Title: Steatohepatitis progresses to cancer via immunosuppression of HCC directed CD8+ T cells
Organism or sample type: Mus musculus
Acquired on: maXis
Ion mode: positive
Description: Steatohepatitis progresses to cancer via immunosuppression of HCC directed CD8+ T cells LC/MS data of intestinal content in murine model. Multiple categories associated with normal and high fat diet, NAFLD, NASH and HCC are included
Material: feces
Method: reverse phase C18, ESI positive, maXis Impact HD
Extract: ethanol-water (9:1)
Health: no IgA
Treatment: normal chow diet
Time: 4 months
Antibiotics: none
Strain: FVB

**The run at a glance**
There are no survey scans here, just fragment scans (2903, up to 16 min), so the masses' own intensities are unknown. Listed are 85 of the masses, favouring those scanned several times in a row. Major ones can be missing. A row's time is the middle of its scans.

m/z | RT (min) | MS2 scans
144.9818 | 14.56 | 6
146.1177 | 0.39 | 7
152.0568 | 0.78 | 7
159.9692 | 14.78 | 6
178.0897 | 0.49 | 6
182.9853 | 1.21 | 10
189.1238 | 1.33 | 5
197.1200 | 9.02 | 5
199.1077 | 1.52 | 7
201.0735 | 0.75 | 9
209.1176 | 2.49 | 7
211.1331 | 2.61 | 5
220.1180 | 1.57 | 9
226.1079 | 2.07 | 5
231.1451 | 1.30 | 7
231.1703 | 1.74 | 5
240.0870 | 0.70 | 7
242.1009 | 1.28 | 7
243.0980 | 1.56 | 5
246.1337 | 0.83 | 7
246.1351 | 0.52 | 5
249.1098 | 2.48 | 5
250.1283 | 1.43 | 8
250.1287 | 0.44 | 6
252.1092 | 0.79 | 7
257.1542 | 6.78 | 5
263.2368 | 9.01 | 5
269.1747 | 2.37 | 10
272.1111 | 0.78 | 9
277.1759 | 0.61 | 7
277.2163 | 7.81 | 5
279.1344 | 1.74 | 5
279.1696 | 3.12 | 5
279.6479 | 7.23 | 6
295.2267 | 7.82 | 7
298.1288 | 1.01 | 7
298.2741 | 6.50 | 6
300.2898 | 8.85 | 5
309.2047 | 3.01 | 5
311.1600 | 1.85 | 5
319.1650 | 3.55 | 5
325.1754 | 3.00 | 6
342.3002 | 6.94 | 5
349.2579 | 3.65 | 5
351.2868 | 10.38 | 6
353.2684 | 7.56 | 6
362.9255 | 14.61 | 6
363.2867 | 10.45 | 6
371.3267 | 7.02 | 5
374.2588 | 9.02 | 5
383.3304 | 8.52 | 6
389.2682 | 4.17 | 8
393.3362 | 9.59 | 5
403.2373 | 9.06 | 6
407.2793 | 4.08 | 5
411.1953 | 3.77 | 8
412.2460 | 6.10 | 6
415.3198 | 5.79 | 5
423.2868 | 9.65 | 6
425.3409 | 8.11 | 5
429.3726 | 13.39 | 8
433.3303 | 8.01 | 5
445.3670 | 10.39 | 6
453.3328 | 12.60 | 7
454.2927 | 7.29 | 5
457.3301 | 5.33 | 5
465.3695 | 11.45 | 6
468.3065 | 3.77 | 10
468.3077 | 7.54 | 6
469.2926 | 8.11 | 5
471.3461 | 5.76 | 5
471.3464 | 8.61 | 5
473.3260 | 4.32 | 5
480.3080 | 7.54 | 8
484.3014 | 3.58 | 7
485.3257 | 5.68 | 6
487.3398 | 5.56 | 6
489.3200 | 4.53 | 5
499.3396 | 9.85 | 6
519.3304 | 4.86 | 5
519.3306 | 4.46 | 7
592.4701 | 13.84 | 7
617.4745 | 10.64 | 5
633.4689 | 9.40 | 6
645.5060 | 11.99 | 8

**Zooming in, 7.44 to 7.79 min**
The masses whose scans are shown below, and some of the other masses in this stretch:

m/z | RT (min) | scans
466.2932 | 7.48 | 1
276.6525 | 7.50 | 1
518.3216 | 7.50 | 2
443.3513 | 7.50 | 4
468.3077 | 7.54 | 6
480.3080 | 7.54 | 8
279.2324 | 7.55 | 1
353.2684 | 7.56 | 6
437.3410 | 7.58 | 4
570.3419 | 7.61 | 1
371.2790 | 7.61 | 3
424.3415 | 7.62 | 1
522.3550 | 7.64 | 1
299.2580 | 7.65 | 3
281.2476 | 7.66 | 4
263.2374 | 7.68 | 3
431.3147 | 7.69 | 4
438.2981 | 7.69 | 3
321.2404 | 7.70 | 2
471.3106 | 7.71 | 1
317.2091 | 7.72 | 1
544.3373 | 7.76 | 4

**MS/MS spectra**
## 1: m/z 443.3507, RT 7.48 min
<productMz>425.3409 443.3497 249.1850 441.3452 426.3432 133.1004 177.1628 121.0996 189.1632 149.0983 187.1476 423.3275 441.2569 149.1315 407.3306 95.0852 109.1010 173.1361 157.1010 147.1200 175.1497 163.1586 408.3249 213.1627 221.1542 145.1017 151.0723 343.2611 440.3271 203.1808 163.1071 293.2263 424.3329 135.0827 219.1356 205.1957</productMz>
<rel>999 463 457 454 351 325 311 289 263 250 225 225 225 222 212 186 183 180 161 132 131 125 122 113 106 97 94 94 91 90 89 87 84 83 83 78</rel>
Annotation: The ion is C29H47O3+. (p = 0.92).
Peak assignments: 443.3497 = C29H47O3+ precursor | 425.3409 = C29H45O2+ (H2O lost) | 407.3306 = C29H43O+ (2 H2O lost) | 249.1850 = C16H25O2+ | 221.1542 = C14H21O2+ | 205.1957 = C15H25+ | 189.1632 = C14H21+ | 187.1476 = C14H19+ | 177.1628 = C13H21+ | 157.1010 = C12H13+ | 149.1315 = C11H17+ | 145.1017 = C11H13+ | 133.1004 = C10H13+ | 109.1010 = C8H13+ | 95.0852 = C7H11+

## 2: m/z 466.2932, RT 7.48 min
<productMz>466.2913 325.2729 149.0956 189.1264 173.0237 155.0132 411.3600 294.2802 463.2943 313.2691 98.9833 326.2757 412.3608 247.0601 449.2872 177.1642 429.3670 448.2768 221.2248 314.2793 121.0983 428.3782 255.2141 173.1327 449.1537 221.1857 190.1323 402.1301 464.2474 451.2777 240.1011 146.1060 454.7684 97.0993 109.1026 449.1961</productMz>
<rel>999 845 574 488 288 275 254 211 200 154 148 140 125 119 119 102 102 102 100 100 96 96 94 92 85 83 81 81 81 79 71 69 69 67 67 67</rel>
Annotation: Fragments are those of a lysophosphatidylethanolamine. Mass fits LPE 17:1, C22H44NO7P, as [M+H]+. Double-bond position and branching are not determined.
Peak assignments: 466.2913 = C22H45NO7P+ precursor | 325.2729 = C20H37O3+ | 189.1264 = C13H17O+ | 177.1642 = C13H21+ | 173.1327 = C13H17+ | 149.0956 = C10H13O+ | 98.9833 = H4O4P+

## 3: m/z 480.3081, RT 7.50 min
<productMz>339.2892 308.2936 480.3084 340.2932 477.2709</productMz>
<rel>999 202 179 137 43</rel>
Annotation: lysophosphatidylethanolamine; LPE 18:1; C23H46NO7P; [M+H]+.
Peak assignments: 480.3084 = C23H47NO7P+ precursor | 339.2892 = C21H39O3+ | 308.2936 = C20H38NO+

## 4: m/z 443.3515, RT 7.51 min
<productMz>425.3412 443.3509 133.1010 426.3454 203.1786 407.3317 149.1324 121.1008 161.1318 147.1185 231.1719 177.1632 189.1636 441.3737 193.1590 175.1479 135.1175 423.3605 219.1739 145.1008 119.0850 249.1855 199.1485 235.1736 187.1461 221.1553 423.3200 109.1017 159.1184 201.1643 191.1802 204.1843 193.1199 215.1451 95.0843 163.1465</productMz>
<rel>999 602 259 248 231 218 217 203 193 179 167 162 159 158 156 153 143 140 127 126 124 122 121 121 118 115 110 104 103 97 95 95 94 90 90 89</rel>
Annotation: The ion is C29H47O3+. (p = 1.00).
Peak assignments: 443.3509 = C29H47O3+ precursor | 425.3412 = C29H45O2+ (H2O lost) | 407.3317 = C29H43O+ (2 H2O lost) | 249.1855 = C16H25O2+ | 219.1739 = C15H23O+ | 203.1786 = C15H23+ | 201.1643 = C15H21+ | 199.1485 = C15H19+ | 193.1590 = C13H21O+ | 191.1802 = C14H23+ | 189.1636 = C14H21+ | 177.1632 = C13H21+ | 175.1479 = C13H19+ | 161.1318 = C12H17+ | 149.1324 = C11H17+ | 145.1008 = C11H13+ | 135.1175 = C10H15+ | 133.1010 = C10H13+ | 121.1008 = C9H13+ | 119.0850 = C9H11+ | 109.1017 = C8H13+

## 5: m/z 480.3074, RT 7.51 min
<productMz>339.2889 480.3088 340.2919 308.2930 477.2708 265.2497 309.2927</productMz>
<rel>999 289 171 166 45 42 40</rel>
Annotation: Lipid: LPE 18:1 (C23H46NO7P, [M+H]+).
Peak assignments: 480.3088 = C23H47NO7P+ precursor | 339.2889 = C21H39O3+

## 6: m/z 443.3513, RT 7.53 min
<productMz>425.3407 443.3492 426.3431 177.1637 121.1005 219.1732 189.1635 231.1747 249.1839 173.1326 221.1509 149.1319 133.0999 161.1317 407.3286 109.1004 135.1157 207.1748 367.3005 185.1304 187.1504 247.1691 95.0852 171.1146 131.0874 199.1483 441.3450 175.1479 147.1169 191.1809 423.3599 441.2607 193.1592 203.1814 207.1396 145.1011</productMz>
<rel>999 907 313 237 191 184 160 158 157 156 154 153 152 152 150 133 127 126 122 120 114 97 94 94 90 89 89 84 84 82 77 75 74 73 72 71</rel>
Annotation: The ion is C29H47O3+. (p = 1.00).
Peak assignments: 425.3407 = C29H45O2+ (H2O lost) | 367.3005 = C26H39O+ (C3H8O2 lost) | 249.1839 = C16H25O2+ | 247.1691 = C16H23O2+ | 231.1747 = C16H23O+ | 207.1748 = C14H23O+ | 199.1483 = C15H19+ | 193.1592 = C13H21O+ | 189.1635 = C14H21+ | 177.1637 = C13H21+ | 175.1479 = C13H19+ | 173.1326 = C13H17+ | 161.1317 = C12H17+ | 149.1319 = C11H17+ | 147.1169 = C11H15+ | 145.1011 = C11H13+ | 121.1005 = C9H13+ | 109.1004 = C8H13+ | 95.0852 = C7H11+

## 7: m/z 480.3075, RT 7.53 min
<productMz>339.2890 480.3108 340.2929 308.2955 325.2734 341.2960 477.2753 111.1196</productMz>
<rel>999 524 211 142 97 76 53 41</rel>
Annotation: LPE 18:1, C23H46NO7P, [M+H]+; lysophosphatidylethanolamine by its class-specific fragments.
Peak assignments: 480.3108 = C23H47NO7P+ precursor | 339.2890 = C21H39O3+ | 325.2734 = C20H37O3+ | 308.2955 = C20H38NO+

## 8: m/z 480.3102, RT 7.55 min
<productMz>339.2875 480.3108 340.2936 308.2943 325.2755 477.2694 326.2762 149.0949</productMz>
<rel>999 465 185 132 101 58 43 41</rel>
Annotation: LPE 18:1, C23H46NO7P, [M+H]+; lysophosphatidylethanolamine by its class-specific fragments. Double-bond position and branching are not determined.
Peak assignments: 480.3108 = C23H47NO7P+ precursor | 308.2943 = C20H38NO+

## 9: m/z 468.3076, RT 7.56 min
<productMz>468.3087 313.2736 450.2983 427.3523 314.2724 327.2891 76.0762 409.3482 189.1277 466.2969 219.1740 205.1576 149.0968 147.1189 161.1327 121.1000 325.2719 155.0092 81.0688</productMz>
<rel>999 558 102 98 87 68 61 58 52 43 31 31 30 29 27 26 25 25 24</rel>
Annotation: The ion is C22H47NO7P+. (p = 0.96).
Peak assignments: 468.3087 = C22H47NO7P+ precursor | 450.2983 = C22H45NO6P+ (H2O lost) | 327.2891 = C20H39O3+ | 313.2736 = C19H37O3+ | 219.1740 = C15H23O+ | 189.1277 = C13H17O+ | 161.1327 = C12H17+ | 149.0968 = C10H13O+ | 76.0762 = C3H10NO+

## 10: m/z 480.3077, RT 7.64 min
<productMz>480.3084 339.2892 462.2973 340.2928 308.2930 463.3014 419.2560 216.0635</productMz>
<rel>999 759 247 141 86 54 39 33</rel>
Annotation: lysophosphatidylethanolamine; LPE 18:1; C23H46NO7P; [M+H]+. Double-bond position and branching are not determined.
Peak assignments: 480.3084 = C23H47NO7P+ precursor | 462.2973 = C23H45NO6P+ (H2O lost) | 419.2560 = C21H40O6P+ (C2H7NO lost) | 339.2892 = C21H39O3+ | 216.0635 = C5H15NO6P+

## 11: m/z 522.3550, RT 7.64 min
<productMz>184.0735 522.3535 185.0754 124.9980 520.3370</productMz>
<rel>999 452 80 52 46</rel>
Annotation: Lipid: LPC 18:1 (C26H52NO7P, [M+H]+).
Peak assignments: 522.3535 = C26H53NO7P+ precursor | 184.0735 = C5H15NO4P+

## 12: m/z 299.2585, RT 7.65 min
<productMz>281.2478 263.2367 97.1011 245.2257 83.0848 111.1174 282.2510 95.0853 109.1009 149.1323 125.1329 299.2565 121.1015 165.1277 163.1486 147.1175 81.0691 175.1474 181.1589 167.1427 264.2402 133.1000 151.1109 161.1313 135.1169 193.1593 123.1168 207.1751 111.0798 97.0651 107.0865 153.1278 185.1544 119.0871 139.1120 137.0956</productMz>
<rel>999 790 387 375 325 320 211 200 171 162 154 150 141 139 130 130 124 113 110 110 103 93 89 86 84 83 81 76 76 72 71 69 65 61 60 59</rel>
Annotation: The ion is C18H35O3+. (p = 1.00).
Peak assignments: 299.2565 = C18H35O3+ precursor | 281.2478 = C18H33O2+ (H2O lost) | 263.2367 = C18H31O+ (2 H2O lost) | 245.2257 = C18H29+ (3 H2O lost) | 185.1544 = C11H21O2+ | 181.1589 = C12H21O+ | 167.1427 = C11H19O+ | 163.1486 = C12H19+ | 153.1278 = C10H17O+ | 151.1109 = C10H15O+ | 149.1323 = C11H17+ | 147.1175 = C11H15+ | 139.1120 = C9H15O+ | 137.0956 = C9H13O+ | 135.1169 = C10H15+ | 125.1329 = C9H17+ | 123.1168 = C9H15+ | 121.1015 = C9H13+ | 111.1174 = C8H15+ | 111.0798 = C7H11O+ | 109.1009 = C8H13+ | 107.0865 = C8H11+ | 97.1011 = C7H13+ | 97.0651 = C6H9O+ | 95.0853 = C7H11+ | 83.0848 = C6H11+ | 81.0691 = C6H9+

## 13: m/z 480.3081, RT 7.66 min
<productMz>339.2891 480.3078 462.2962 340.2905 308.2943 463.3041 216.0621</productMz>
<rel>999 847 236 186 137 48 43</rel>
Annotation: Level 3: LPE 18:1 | C23H46NO7P | [M+H]+.
Peak assignments: 480.3078 = C23H47NO7P+ precursor | 462.2962 = C23H45NO6P+ (H2O lost) | 339.2891 = C21H39O3+ | 308.2943 = C20H38NO+ | 216.0621 = C5H15NO6P+

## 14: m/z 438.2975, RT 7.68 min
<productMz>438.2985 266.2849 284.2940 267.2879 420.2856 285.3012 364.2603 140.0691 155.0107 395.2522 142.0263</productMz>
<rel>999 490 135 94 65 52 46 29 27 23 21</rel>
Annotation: Likely formula C21H44NO6P ([M+H]+, ion C21H45NO6P+). (p = 0.95).
Peak assignments: 438.2985 = C21H45NO6P+ precursor | 364.2603 = C18H39NO4P+ (C3H6O2 lost) | 284.2940 = C18H38NO+ | 266.2849 = C18H36N+ | 155.0107 = C3H8O5P+ | 142.0263 = C2H9NO4P+

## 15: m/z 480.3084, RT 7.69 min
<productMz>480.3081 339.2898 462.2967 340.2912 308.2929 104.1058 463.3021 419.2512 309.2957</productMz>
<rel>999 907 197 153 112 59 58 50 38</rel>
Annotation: lysophosphatidylethanolamine; LPE 18:1; C23H46NO7P; [M+H]+.
Peak assignments: 480.3081 = C23H47NO7P+ precursor | 462.2967 = C23H45NO6P+ (H2O lost) | 339.2898 = C21H39O3+

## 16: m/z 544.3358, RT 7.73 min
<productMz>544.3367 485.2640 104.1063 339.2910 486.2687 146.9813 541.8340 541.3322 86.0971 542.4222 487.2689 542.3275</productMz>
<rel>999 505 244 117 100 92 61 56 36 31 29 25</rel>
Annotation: Likely formula C26H52NO7P ([M+Na]+, ion C26H52NNaO7P+). (p = 0.96). Class: Glycerophospholipids.
Peak assignments: 544.3367 = C26H52NNaO7P+ precursor | 485.2640 = C23H43NaO7P+ (C3H9N lost) | 339.2910 = C24H37N+• | 146.9813 = C2H5NaO4P+ | 104.1063 = C5H14NO+ | 86.0971 = C5H12N+

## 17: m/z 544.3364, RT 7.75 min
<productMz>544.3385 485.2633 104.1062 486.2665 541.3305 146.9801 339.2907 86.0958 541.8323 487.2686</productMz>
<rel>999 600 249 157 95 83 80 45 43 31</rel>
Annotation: Likely formula C26H52NO7P ([M+Na]+, ion C26H52NNaO7P+). (p = 0.97). Class: Glycerophospholipids.
Peak assignments: 544.3385 = C26H52NNaO7P+ precursor | 485.2633 = C23H43NaO7P+ (C3H9N lost) | 104.1062 = C5H14NO+ | 86.0958 = C5H12N+

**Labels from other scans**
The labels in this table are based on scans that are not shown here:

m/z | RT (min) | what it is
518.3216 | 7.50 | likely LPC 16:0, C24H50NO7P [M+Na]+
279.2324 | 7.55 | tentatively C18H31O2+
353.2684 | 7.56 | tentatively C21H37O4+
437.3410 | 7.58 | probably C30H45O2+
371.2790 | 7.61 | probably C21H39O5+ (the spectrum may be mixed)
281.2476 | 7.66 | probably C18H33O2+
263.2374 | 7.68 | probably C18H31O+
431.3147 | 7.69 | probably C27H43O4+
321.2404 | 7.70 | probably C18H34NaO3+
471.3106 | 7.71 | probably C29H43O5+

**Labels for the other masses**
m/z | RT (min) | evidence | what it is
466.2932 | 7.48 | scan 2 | LPE 17:1, C22H44NO7P [M+H]+
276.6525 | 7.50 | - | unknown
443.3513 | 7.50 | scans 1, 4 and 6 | C29H47O3+
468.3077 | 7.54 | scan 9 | C22H47NO7P+
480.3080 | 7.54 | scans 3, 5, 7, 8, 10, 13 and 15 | LPE 18:1, C23H46NO7P [M+H]+
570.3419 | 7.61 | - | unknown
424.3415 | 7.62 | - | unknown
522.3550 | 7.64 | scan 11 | LPC 18:1, C26H52NO7P [M+H]+
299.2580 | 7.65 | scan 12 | C18H35O3+
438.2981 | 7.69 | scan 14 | probably C21H44NO6P [M+H]+
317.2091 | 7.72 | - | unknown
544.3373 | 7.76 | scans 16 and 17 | probably C26H52NO7P [M+Na]+